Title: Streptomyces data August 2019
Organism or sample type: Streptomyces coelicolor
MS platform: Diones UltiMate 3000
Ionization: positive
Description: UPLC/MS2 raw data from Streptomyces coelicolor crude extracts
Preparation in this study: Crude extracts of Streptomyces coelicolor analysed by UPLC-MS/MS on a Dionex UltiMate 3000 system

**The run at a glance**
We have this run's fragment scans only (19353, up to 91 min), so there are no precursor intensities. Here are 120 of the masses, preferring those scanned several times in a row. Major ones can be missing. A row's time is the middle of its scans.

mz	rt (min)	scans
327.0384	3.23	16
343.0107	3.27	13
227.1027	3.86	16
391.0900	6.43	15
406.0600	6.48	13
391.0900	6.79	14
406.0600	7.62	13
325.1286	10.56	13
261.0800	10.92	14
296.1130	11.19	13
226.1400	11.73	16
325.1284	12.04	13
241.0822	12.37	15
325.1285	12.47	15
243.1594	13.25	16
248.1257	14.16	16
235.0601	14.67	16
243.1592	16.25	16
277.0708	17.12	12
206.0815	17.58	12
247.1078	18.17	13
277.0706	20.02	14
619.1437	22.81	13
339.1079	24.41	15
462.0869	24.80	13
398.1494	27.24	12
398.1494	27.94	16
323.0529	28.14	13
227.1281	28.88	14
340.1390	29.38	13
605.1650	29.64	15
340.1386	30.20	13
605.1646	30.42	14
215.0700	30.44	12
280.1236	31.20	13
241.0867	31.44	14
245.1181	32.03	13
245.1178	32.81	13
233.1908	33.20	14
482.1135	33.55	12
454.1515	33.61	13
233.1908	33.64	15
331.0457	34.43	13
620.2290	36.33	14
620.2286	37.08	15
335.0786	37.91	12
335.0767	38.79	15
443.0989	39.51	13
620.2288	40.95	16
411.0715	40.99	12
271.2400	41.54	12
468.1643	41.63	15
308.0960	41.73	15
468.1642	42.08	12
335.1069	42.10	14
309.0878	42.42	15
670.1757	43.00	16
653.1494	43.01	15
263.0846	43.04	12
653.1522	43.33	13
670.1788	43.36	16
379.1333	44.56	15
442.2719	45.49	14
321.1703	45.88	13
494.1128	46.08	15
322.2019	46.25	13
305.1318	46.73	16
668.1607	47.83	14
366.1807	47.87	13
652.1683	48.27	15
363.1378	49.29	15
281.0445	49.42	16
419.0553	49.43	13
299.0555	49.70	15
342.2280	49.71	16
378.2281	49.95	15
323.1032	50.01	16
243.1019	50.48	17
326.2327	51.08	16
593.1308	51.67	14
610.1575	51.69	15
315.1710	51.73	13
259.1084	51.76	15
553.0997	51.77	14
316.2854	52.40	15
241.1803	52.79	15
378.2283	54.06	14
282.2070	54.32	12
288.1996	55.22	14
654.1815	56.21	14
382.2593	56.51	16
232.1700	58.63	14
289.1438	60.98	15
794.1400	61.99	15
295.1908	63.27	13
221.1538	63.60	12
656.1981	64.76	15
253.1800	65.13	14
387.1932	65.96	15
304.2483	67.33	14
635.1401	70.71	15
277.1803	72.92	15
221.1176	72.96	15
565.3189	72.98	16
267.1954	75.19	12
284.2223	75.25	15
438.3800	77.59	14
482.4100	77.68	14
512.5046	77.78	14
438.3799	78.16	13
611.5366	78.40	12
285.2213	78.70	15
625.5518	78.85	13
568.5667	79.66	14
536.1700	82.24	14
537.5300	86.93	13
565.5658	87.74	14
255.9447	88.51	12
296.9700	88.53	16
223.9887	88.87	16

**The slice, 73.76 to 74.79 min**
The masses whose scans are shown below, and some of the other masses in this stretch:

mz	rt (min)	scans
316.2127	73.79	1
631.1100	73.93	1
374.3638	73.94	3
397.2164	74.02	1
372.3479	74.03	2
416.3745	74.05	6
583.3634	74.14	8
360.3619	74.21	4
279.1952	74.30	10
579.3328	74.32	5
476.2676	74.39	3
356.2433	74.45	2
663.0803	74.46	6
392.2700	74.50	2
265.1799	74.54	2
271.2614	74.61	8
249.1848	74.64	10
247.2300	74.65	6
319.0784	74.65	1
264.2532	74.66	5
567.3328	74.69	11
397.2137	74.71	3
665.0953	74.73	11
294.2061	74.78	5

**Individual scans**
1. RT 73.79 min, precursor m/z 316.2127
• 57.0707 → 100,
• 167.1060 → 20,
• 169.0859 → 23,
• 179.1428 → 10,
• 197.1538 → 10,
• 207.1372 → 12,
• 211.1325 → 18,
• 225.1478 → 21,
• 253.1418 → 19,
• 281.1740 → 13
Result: Likely formula C16H26O5 ([M+NH4]+, ion C16H30NO5+). (p = 0.86).
Peaks: 57.0707: C4H9+; 167.1060: C10H15O2+ (C6H15NO3 lost); 169.0859: C9H13O3+ (C7H17NO2 lost); 179.1428: C12H19O+ (C4H11NO4 lost); 197.1538: C12H21O2+ (C4H9NO3 lost); 207.1372: C13H19O2+; 211.1325: C12H19O3+ (C4H11NO2 lost); 225.1478: C13H21O3+ (C3H9NO2 lost); 253.1418: C14H21O4+; 281.1740: C16H25O4+ (H2O + NH3 lost)

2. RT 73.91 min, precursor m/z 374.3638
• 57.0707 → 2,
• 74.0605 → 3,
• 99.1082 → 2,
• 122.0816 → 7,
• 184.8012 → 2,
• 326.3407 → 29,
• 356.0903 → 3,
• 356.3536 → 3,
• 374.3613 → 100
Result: Tentatively N,N-bis(2-hydroxyethyl)octadecan-1-amine oxide, CCCCCCCCCCCCCCCCCC[N+]([O-])(CCO)CCO or a related isomer (C22H47NO3, [M+H]+). (p = 0.61). Class: Organonitrogen compounds.
Peaks: 57.0707: C4H9+; 74.0605: C3H8NO+; 122.0816: C4H12NO3+; 326.3407: C21H44NO+ (CH4O2 lost); 356.3536: C22H46NO2+ (H2O lost); 374.3613: precursor

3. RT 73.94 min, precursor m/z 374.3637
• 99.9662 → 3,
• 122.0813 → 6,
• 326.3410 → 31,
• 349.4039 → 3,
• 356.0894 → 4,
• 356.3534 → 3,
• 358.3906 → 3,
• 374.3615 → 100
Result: Tentatively N,N-bis(2-hydroxyethyl)octadecan-1-amine oxide, CCCCCCCCCCCCCCCCCC[N+]([O-])(CCO)CCO or a related isomer (C22H47NO3, [M+H]+). (p = 0.61).
Peaks: 122.0813: C4H12NO3+; 326.3410: C21H44NO+ (CH4O2 lost); 356.3534: C22H46NO2+ (H2O lost); 374.3615: precursor

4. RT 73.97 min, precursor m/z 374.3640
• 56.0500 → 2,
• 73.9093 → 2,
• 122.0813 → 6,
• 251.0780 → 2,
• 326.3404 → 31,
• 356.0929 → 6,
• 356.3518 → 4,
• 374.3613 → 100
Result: Tentatively N,N-bis(2-hydroxyethyl)octadecan-1-amine oxide, CCCCCCCCCCCCCCCCCC[N+]([O-])(CCO)CCO or a related isomer (C22H47NO3, [M+H]+). (p = 0.61). Class: Organonitrogen compounds.
Peaks: 56.0500: C3H6N+; 122.0813: C4H12NO3+; 326.3404: C21H44NO+ (CH4O2 lost); 356.3518: C22H46NO2+ (H2O lost); 374.3613: precursor

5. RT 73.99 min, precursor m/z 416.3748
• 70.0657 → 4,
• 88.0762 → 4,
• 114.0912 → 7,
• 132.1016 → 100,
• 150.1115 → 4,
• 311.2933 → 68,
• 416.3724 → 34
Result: Tentatively CCCCCCCCCCCCCCCCCC(=O)OCCN(CCO)CCO or a related isomer (C24H49NO4, [M+H]+). (p = 0.64). Class: Fatty Acyls.
Peaks: 114.0912: C6H12NO+; 132.1016: C6H14NO2+; 150.1115: C6H16NO3+; 311.2933: C20H39O2+ (C4H11NO2 lost); 416.3724: precursor

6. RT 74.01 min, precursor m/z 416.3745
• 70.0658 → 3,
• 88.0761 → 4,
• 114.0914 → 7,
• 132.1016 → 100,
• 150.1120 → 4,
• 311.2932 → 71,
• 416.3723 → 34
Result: Tentatively CCCCCCCCCCCCCCCCCC(=O)OCCN(CCO)CCO or a related isomer (C24H49NO4, [M+H]+). (p = 0.64). Class: Fatty Acyls.
Peaks: 88.0761: C4H10NO+; 114.0914: C6H12NO+; 132.1016: C6H14NO2+; 150.1120: C6H16NO3+; 311.2932: C20H39O2+ (C4H11NO2 lost); 416.3723: precursor

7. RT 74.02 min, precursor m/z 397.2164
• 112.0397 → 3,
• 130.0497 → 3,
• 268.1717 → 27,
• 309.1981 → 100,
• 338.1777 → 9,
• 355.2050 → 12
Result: Ranked ion formulas (unconfirmed): C20H33N2O4S+, score 0.34. Losses from the precursor: C2H2O to 355.2050, C5H7NO3 to 268.1717.

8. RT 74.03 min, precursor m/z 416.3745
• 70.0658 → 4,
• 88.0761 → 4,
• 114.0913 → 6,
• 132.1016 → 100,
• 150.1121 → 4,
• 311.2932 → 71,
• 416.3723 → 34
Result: Tentatively CCCCCCCCCCCCCCCCCC(=O)OCCN(CCO)CCO or a related isomer (C24H49NO4, [M+H]+). (p = 0.64). Class: Fatty Acyls.
Peaks: 114.0913: C6H12NO+; 132.1016: C6H14NO2+; 150.1121: C6H16NO3+; 311.2932: C20H39O2+ (C4H11NO2 lost); 416.3723: precursor

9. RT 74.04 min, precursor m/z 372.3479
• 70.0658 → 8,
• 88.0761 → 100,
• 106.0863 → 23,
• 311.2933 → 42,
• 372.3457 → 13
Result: Likely formula C22H45NO3 ([M+H]+, ion C22H46NO3+). (p = 0.99). Class: Fatty Acyls.
Peaks: 70.0658: C4H8N+; 88.0761: C4H10NO+; 106.0863: C4H12NO2+; 311.2933: C20H39O2+ (C2H7NO lost); 372.3457: precursor
Candidates for C22H45NO3 [M+H]+, with the chance of each: N,N-bis(2-hydroxyethyl)octadecanamide, CCCCCCCCCCCCCCCCCC(=O)N(CCO)CCO, p=0.28; 2-(2-hydroxyethylamino)ethyl octadecanoate, CCCCCCCCCCCCCCCCCC(=O)OCCNCCO, p=0.24; something else, p=0.48

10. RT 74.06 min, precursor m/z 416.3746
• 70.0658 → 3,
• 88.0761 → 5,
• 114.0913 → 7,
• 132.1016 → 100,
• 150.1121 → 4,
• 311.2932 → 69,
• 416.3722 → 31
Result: Tentatively CCCCCCCCCCCCCCCCCC(=O)OCCN(CCO)CCO or a related isomer (C24H49NO4, [M+H]+). (p = 0.64). Class: Fatty Acyls.
Peaks: 88.0761: C4H10NO+; 114.0913: C6H12NO+; 132.1016: C6H14NO2+; 150.1121: C6H16NO3+; 311.2932: C20H39O2+ (C4H11NO2 lost); 416.3722: precursor

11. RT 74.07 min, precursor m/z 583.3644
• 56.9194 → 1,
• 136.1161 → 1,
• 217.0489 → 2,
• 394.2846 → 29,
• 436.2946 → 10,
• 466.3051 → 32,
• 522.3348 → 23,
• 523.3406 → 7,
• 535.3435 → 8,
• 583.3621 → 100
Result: Ranked ion formulas (unconfirmed): C35H51O7+, score 0.41.

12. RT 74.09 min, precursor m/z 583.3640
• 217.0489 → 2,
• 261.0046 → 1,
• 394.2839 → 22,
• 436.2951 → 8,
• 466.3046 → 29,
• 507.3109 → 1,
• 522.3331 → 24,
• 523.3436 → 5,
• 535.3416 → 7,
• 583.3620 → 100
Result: Ranked ion formulas (unconfirmed): C35H51O7+, score 0.56. Assuming C35H51O7+: assigned product ions: 535.3416 C34H47O5+, 523.3436 C33H47O5+, 507.3109 C32H43O5+, 217.0489 C12H9O4+. Losses from the precursor: C2H4O2 to 523.3436.

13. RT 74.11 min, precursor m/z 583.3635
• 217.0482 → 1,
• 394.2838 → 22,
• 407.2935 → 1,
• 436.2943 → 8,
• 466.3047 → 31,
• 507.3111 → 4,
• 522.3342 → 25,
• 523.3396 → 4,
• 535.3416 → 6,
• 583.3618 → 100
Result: Ranked ion formulas (unconfirmed): C35H51O7+, score 0.69. Assuming C35H51O7+: assigned ions: 535.3416 C34H47O5+, 507.3111 C32H43O5+.

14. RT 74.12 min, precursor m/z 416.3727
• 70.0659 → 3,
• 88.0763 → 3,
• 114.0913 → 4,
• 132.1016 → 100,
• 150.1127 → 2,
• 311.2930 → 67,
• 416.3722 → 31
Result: Tentatively CCCCCCCCCCCCCCCCCC(=O)OCCN(CCO)CCO or a related isomer (C24H49NO4, [M+H]+). (p = 0.64). Class: Fatty Acyls.
Peaks: 132.1016: C6H14NO2+; 311.2930: C20H39O2+ (C4H11NO2 lost); 416.3722: precursor

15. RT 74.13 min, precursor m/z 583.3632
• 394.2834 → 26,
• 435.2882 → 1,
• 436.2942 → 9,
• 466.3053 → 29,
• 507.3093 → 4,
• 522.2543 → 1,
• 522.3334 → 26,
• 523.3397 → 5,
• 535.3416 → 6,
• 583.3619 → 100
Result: Ranked ion formulas (unconfirmed): C28H56O10P+, score 0.14.

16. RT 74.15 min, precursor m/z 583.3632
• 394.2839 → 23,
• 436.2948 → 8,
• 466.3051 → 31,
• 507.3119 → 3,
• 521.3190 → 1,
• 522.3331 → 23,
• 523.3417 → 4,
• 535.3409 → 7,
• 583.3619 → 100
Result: Ranked ion formulas (unconfirmed): C35H51O7+, score 0.70. Assuming C35H51O7+: assigned ions: 535.3409 C34H47O5+, 523.3417 C33H47O5+, 507.3119 C32H43O5+. Losses from the precursor: C2H4O2 to 523.3417.

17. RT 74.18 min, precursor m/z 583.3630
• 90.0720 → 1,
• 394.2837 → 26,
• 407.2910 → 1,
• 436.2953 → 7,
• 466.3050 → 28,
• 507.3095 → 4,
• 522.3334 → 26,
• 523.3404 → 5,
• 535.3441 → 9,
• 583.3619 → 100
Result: Ranked ion formulas (unconfirmed): C35H51O7+, score 0.57; C28H56O10P+, score 0.09. Assuming C35H51O7+: assigned product ions: 535.3441 C34H47O5+, 523.3404 C33H47O5+, 507.3095 C32H43O5+. Losses from the precursor: C2H4O2 to 523.3404.

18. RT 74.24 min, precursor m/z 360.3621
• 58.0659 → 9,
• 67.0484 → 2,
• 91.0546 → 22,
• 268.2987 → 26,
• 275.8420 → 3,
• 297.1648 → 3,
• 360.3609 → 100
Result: [M]+ of C25H46N: Cetalkonium, CCCCCCCCCCCCCCCC[N+](C)(C)Cc1ccccc1, or an isomer much like it. (p = 0.96). Class: Benzene and substituted derivatives.
Peaks: 58.0659: C3H8N+; 91.0546: C7H7+; 268.2987: C18H38N+ (C7H8 lost); 360.3609: precursor

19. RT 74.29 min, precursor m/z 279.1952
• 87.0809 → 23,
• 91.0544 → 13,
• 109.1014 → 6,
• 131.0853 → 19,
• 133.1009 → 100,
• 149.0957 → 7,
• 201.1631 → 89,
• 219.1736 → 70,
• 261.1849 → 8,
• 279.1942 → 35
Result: The ion is C17H27O3+. (p = 1.00).
Peaks: 87.0809: C5H11O+ (C12H16O2 lost); 91.0544: C7H7+ (C10H20O3 lost); 109.1014: C8H13+ (C9H14O3 lost); 131.0853: C10H11+ (C7H16O3 lost); 133.1009: C10H13+ (C7H14O3 lost); 149.0957: C10H13O+ (C7H14O2 lost); 201.1631: C15H21+ (C2H6O3 lost); 219.1736: C15H23O+ (C2H4O2 lost); 261.1849: C17H25O2+ (H2O lost); 279.1942: precursor

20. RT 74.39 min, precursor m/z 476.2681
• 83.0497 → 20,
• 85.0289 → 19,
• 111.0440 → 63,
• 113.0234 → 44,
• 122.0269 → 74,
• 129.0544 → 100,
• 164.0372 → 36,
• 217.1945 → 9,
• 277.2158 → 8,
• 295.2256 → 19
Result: Ion formula probably C23H42NO7S+. (p = 0.68). Class: Carboxylic acids and derivatives.
Peaks: 83.0497: C5H7O+; 85.0289: C4H5O2+; 111.0440: C6H7O2+; 113.0234: C5H5O3+; 122.0269: C3H8NO2S+; 129.0544: C6H9O3+; 164.0372: C5H10NO3S+; 217.1945: C16H25+; 277.2158: C18H29O2+ (C5H13NO5S lost); 295.2256: C18H31O3+ (C5H11NO4S lost)

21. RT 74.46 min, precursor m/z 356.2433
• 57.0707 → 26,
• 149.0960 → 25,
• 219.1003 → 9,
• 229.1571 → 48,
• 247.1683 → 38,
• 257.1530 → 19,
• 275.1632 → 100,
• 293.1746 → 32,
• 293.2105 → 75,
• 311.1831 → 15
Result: Likely formula C19H30O5 ([M+NH4]+, ion C19H34NO5+). (p = 0.94).
Peaks: 57.0707: C4H9+; 149.0960: C10H13O+; 229.1571: C16H21O+; 247.1683: C16H23O2+; 257.1530: C17H21O2+; 275.1632: C17H23O3+; 293.1746: C17H25O4+; 293.2105: C18H29O3+ (CH5NO2 lost); 311.1831: C17H27O5+ (C2H7N lost)

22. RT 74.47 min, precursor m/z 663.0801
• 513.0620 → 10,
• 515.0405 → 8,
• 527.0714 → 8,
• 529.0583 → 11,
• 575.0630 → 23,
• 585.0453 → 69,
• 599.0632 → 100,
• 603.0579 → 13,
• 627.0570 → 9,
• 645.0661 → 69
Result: Formula only (level 4): C20H23FN2O22, [M+H]+.
Peaks: 585.0453: C18H18FN2O19+ (C2H6O3 lost); 599.0632: C19H20FN2O19+ (CH2O2 + H2O lost); 603.0579: C18H20FN2O20+ (C2H4O2 lost); 627.0570: C20H20FN2O20+ (2 H2O lost); 645.0661: C20H22FN2O21+ (H2O lost)

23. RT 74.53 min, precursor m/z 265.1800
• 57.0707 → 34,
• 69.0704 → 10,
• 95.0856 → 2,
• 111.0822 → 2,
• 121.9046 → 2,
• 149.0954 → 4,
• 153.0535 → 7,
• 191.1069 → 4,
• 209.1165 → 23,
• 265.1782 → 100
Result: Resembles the [M+H]+ spectrum of BHT-OH (CC1(O)C=C(C(C)(C)C)C(=O)C(C(C)(C)C)=C1, m/z 237.1849); the precursor differs by +CO. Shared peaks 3, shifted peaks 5. Formula C16H24O3, [M+H]+. The scaffold is a hypothesis.
Peaks: 57.0707: C4H9+; 69.0704: C5H9+ (C11H16O3 lost); 95.0856: C7H11+ (C9H14O3 lost); 149.0954: C10H13O+ (C6H12O2 lost); 153.0535: C8H9O3+ (C8H16 lost); 191.1069: C12H15O2+ (C4H10O lost); 209.1165: C12H17O3+ (C4H8 lost); 265.1782: precursor

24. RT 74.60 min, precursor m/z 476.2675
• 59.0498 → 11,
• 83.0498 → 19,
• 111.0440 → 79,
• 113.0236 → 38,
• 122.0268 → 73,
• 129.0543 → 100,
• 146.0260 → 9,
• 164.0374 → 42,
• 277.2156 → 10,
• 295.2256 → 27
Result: Ion formula probably C23H42NO7S+. (p = 0.68). Class: Carboxylic acids and derivatives.
Peaks: 59.0498: C3H7O+; 83.0498: C5H7O+; 111.0440: C6H7O2+; 113.0236: C5H5O3+; 122.0268: C3H8NO2S+; 129.0543: C6H9O3+; 146.0260: C5H8NO2S+; 164.0374: C5H10NO3S+; 277.2156: C18H29O2+ (C5H13NO5S lost); 295.2256: C18H31O3+ (C5H11NO4S lost)

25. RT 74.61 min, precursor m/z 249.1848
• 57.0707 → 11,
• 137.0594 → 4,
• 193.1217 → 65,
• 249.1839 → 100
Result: [M+H]+ of C16H24O2, probably 3',5'-Bis(tert-butyl)-4'-hydroxyacetophenone, CC(=O)c1cc(C(C)(C)C)c(O)c(C(C)(C)C)c1. (p = 0.76).
Peaks: 57.0707: C4H9+ (piece *C(C)(C)C); 137.0594: C8H9O2+ (C8H16 lost); 193.1217: C12H17O2+ (piece *c1cc(C(C)=O)cc(C(C)(C)C)c1O); 249.1839: precursor
Candidates for C16H24O2 [M+H]+, with the chance of each: 3',5'-Bis(tert-butyl)-4'-hydroxyacetophenone, CC(=O)c1cc(C(C)(C)C)c(O)c(C(C)(C)C)c1, p=0.76; 1-(3,5-ditert-butyl-2-hydroxyphenyl)ethanone, CC(=O)c1cc(C(C)(C)C)cc(C(C)(C)C)c1O, p=0.03; 7-tert-butyl-2,2,8-trimethyl-3,4-dihydrochromen-6-ol, Cc1c2c(cc(O)c1C(C)(C)C)CCC(C)(C)O2, p=0.03; something else, p=0.18

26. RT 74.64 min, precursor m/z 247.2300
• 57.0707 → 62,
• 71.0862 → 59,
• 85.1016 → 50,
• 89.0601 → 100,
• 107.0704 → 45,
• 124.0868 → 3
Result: Not annotated.

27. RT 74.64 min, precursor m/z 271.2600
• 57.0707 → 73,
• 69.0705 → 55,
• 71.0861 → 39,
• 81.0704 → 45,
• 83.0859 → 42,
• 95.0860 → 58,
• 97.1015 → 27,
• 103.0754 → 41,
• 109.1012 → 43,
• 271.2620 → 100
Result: By mass alone: 71.0861 C5H11+, 69.0705 C5H9+.

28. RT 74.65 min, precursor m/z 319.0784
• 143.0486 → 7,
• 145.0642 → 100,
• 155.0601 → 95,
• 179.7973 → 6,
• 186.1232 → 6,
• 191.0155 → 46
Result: Likely formula C20H14O2S ([M+H]+, ion C20H15O2S+). (p = 0.93).
Peaks: 143.0486: C10H7O+ (C10H8OS lost); 145.0642: C10H9O+ (C10H6OS lost); 191.0155: C10H7O2S+ (C10H8 lost)
Candidates for C20H14O2S [M+H]+, with the chance of each: 2-naphthalen-2-ylsulfonylnaphthalene, O=S(=O)(c1ccc2ccccc2c1)c1ccc2ccccc2c1, p=0.18; 1-naphthalen-1-ylsulfonylnaphthalene, O=S(=O)(c1cccc2ccccc12)c1cccc2ccccc12, p=0.15; 2-naphthalen-1-ylsulfonylnaphthalene, O=S(=O)(c1ccc2ccccc2c1)c1cccc2ccccc12, p=0.10; something else, p=0.57

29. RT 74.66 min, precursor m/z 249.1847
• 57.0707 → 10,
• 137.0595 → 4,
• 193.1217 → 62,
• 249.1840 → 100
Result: [M+H]+ of C16H24O2, probably 3',5'-Bis(tert-butyl)-4'-hydroxyacetophenone, CC(=O)c1cc(C(C)(C)C)c(O)c(C(C)(C)C)c1. (p = 0.76).
Peaks: 57.0707: C4H9+ (piece *C(C)(C)C); 137.0595: C8H9O2+ (C8H16 lost); 193.1217: C12H17O2+ (piece *c1cc(C(C)=O)cc(C(C)(C)C)c1O); 249.1840: precursor
Candidates for C16H24O2 [M+H]+, with the chance of each: 3',5'-Bis(tert-butyl)-4'-hydroxyacetophenone, CC(=O)c1cc(C(C)(C)C)c(O)c(C(C)(C)C)c1, p=0.76; 1-(3,5-ditert-butyl-2-hydroxyphenyl)ethanone, CC(=O)c1cc(C(C)(C)C)cc(C(C)(C)C)c1O, p=0.03; 7-tert-butyl-2,2,8-trimethyl-3,4-dihydrochromen-6-ol, Cc1c2c(cc(O)c1C(C)(C)C)CCC(C)(C)O2, p=0.03; something else, p=0.18

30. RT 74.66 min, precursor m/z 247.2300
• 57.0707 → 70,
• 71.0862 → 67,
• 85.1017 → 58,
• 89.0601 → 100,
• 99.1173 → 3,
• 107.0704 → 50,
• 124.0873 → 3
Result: Unassigned.

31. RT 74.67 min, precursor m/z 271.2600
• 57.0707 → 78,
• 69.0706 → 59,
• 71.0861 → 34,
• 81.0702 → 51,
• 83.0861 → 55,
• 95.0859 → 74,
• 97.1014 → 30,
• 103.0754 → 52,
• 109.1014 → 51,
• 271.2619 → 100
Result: By mass alone: 71.0861 C5H11+, 69.0706 C5H9+, 57.0707 C4H9+.

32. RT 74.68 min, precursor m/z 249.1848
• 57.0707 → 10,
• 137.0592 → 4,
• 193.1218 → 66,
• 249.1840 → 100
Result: [M+H]+ of C16H24O2, probably 3',5'-Bis(tert-butyl)-4'-hydroxyacetophenone, CC(=O)c1cc(C(C)(C)C)c(O)c(C(C)(C)C)c1. (p = 0.76).
Peaks: 57.0707: C4H9+ (piece *C(C)(C)C); 137.0592: C8H9O2+ (C8H16 lost); 193.1218: C12H17O2+ (piece *c1cc(C(C)=O)cc(C(C)(C)C)c1O); 249.1840: precursor
Candidates for C16H24O2 [M+H]+, with the chance of each: 3',5'-Bis(tert-butyl)-4'-hydroxyacetophenone, CC(=O)c1cc(C(C)(C)C)c(O)c(C(C)(C)C)c1, p=0.76; 1-(3,5-ditert-butyl-2-hydroxyphenyl)ethanone, CC(=O)c1cc(C(C)(C)C)cc(C(C)(C)C)c1O, p=0.03; 7-tert-butyl-2,2,8-trimethyl-3,4-dihydrochromen-6-ol, Cc1c2c(cc(O)c1C(C)(C)C)CCC(C)(C)O2, p=0.03; something else, p=0.18

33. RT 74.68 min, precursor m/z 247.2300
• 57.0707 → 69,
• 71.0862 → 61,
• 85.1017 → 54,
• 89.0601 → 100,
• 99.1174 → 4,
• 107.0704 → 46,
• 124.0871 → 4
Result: Not annotated.

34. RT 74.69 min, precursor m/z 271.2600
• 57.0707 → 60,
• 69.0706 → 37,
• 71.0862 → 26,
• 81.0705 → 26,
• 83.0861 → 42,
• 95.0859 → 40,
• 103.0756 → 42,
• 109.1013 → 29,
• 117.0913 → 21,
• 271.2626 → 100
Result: By mass alone: 71.0862 C5H11+, 69.0706 C5H9+.

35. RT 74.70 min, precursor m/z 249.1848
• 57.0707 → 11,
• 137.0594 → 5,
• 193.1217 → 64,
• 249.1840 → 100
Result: [M+H]+ of C16H24O2, probably 3',5'-Bis(tert-butyl)-4'-hydroxyacetophenone, CC(=O)c1cc(C(C)(C)C)c(O)c(C(C)(C)C)c1. (p = 0.76).
Peaks: 57.0707: C4H9+ (piece *C(C)(C)C); 137.0594: C8H9O2+ (C8H16 lost); 193.1217: C12H17O2+ (piece *c1cc(C(C)=O)cc(C(C)(C)C)c1O); 249.1840: precursor
Candidates for C16H24O2 [M+H]+, with the chance of each: 3',5'-Bis(tert-butyl)-4'-hydroxyacetophenone, CC(=O)c1cc(C(C)(C)C)c(O)c(C(C)(C)C)c1, p=0.76; 1-(3,5-ditert-butyl-2-hydroxyphenyl)ethanone, CC(=O)c1cc(C(C)(C)C)cc(C(C)(C)C)c1O, p=0.03; 7-tert-butyl-2,2,8-trimethyl-3,4-dihydrochromen-6-ol, Cc1c2c(cc(O)c1C(C)(C)C)CCC(C)(C)O2, p=0.03; something else, p=0.18

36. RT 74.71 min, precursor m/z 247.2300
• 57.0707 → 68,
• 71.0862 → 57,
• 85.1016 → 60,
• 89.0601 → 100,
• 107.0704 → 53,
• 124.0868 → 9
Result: Unassigned.

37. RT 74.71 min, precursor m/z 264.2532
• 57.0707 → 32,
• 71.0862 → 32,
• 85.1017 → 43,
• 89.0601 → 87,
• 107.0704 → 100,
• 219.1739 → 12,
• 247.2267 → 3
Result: Likely formula C14H30O3 ([M+NH4]+, ion C14H34NO3+). (p = 0.96).
Peaks: 57.0707: C4H9+; 71.0862: C5H11+; 85.1017: C6H13+; 107.0704: C4H11O3+ (C10H23N lost)
Candidates for C14H30O3 [M+NH4]+, with the chance of each: 2-(2-decoxyethoxy)ethanol, CCCCCCCCCCOCCOCCO, p=0.24; 2-[2-(8-methylnonoxy)ethoxy]ethanol, CC(C)CCCCCCCOCCOCCO, p=0.08; 2-[2-(7-methylnonoxy)ethoxy]ethanol, CCC(C)CCCCCCOCCOCCO, p=0.04; something else, p=0.64

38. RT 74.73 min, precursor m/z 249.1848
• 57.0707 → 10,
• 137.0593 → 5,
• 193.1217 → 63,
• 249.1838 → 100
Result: [M+H]+ of C16H24O2, probably 3',5'-Bis(tert-butyl)-4'-hydroxyacetophenone, CC(=O)c1cc(C(C)(C)C)c(O)c(C(C)(C)C)c1. (p = 0.76).
Peaks: 57.0707: C4H9+ (piece *C(C)(C)C); 137.0593: C8H9O2+ (C8H16 lost); 193.1217: C12H17O2+ (piece *c1cc(C(C)=O)cc(C(C)(C)C)c1O); 249.1838: precursor
Candidates for C16H24O2 [M+H]+, with the chance of each: 3',5'-Bis(tert-butyl)-4'-hydroxyacetophenone, CC(=O)c1cc(C(C)(C)C)c(O)c(C(C)(C)C)c1, p=0.76; 1-(3,5-ditert-butyl-2-hydroxyphenyl)ethanone, CC(=O)c1cc(C(C)(C)C)cc(C(C)(C)C)c1O, p=0.03; 7-tert-butyl-2,2,8-trimethyl-3,4-dihydrochromen-6-ol, Cc1c2c(cc(O)c1C(C)(C)C)CCC(C)(C)O2, p=0.03; something else, p=0.18

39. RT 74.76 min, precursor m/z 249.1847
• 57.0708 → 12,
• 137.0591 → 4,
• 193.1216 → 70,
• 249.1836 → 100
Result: [M+H]+ of C16H24O2, probably 3',5'-Bis(tert-butyl)-4'-hydroxyacetophenone, CC(=O)c1cc(C(C)(C)C)c(O)c(C(C)(C)C)c1. (p = 0.76).
Peaks: 57.0708: C4H9+ (piece *C(C)(C)C); 137.0591: C8H9O2+ (C8H16 lost); 193.1216: C12H17O2+ (piece *c1cc(C(C)=O)cc(C(C)(C)C)c1O); 249.1836: precursor
Candidates for C16H24O2 [M+H]+, with the chance of each: 3',5'-Bis(tert-butyl)-4'-hydroxyacetophenone, CC(=O)c1cc(C(C)(C)C)c(O)c(C(C)(C)C)c1, p=0.76; 1-(3,5-ditert-butyl-2-hydroxyphenyl)ethanone, CC(=O)c1cc(C(C)(C)C)cc(C(C)(C)C)c1O, p=0.03; 7-tert-butyl-2,2,8-trimethyl-3,4-dihydrochromen-6-ol, Cc1c2c(cc(O)c1C(C)(C)C)CCC(C)(C)O2, p=0.03; something else, p=0.18

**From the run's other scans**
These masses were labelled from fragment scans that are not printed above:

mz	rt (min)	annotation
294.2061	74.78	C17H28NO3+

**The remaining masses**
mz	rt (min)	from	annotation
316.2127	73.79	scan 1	probably C16H26O5 [M+NH4]+
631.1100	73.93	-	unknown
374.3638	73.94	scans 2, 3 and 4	tentatively N,N-bis(2-hydroxyethyl)octadecan-1-amine oxide or an isomer, C22H47NO3 [M+H]+, usually a lab contaminant
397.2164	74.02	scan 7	unknown
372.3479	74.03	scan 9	probably C22H45NO3 [M+H]+
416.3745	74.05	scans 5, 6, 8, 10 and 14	tentatively CCCCCCCCCCCCCCCCCC(=O)OCCN(CCO)CCO or an isomer, C24H49NO4 [M+H]+, usually a lab contaminant
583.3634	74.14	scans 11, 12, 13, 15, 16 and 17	unknown
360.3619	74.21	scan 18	Cetalkonium or an isomer, C25H46N [M]+, usually a lab contaminant
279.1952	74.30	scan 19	C17H27O3+
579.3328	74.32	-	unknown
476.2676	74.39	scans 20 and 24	tentatively C23H42NO7S+
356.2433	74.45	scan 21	probably C19H30O5 [M+NH4]+
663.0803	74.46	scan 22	probably C20H23FN2O22 [M+H]+
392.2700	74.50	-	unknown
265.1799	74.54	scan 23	probably C16H24O3 [M+H]+
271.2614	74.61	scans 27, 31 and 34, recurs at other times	unknown (perhaps background, or a peak's tail)
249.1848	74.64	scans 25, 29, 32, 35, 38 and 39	likely 3',5'-Bis(tert-butyl)-4'-hydroxyacetophenone, C16H24O2 [M+H]+, usually a lab contaminant
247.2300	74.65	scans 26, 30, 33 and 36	unknown
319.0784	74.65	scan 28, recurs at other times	probably C20H14O2S [M+H]+ (perhaps background, or a peak's tail)
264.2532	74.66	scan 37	probably C14H30O3 [M+NH4]+
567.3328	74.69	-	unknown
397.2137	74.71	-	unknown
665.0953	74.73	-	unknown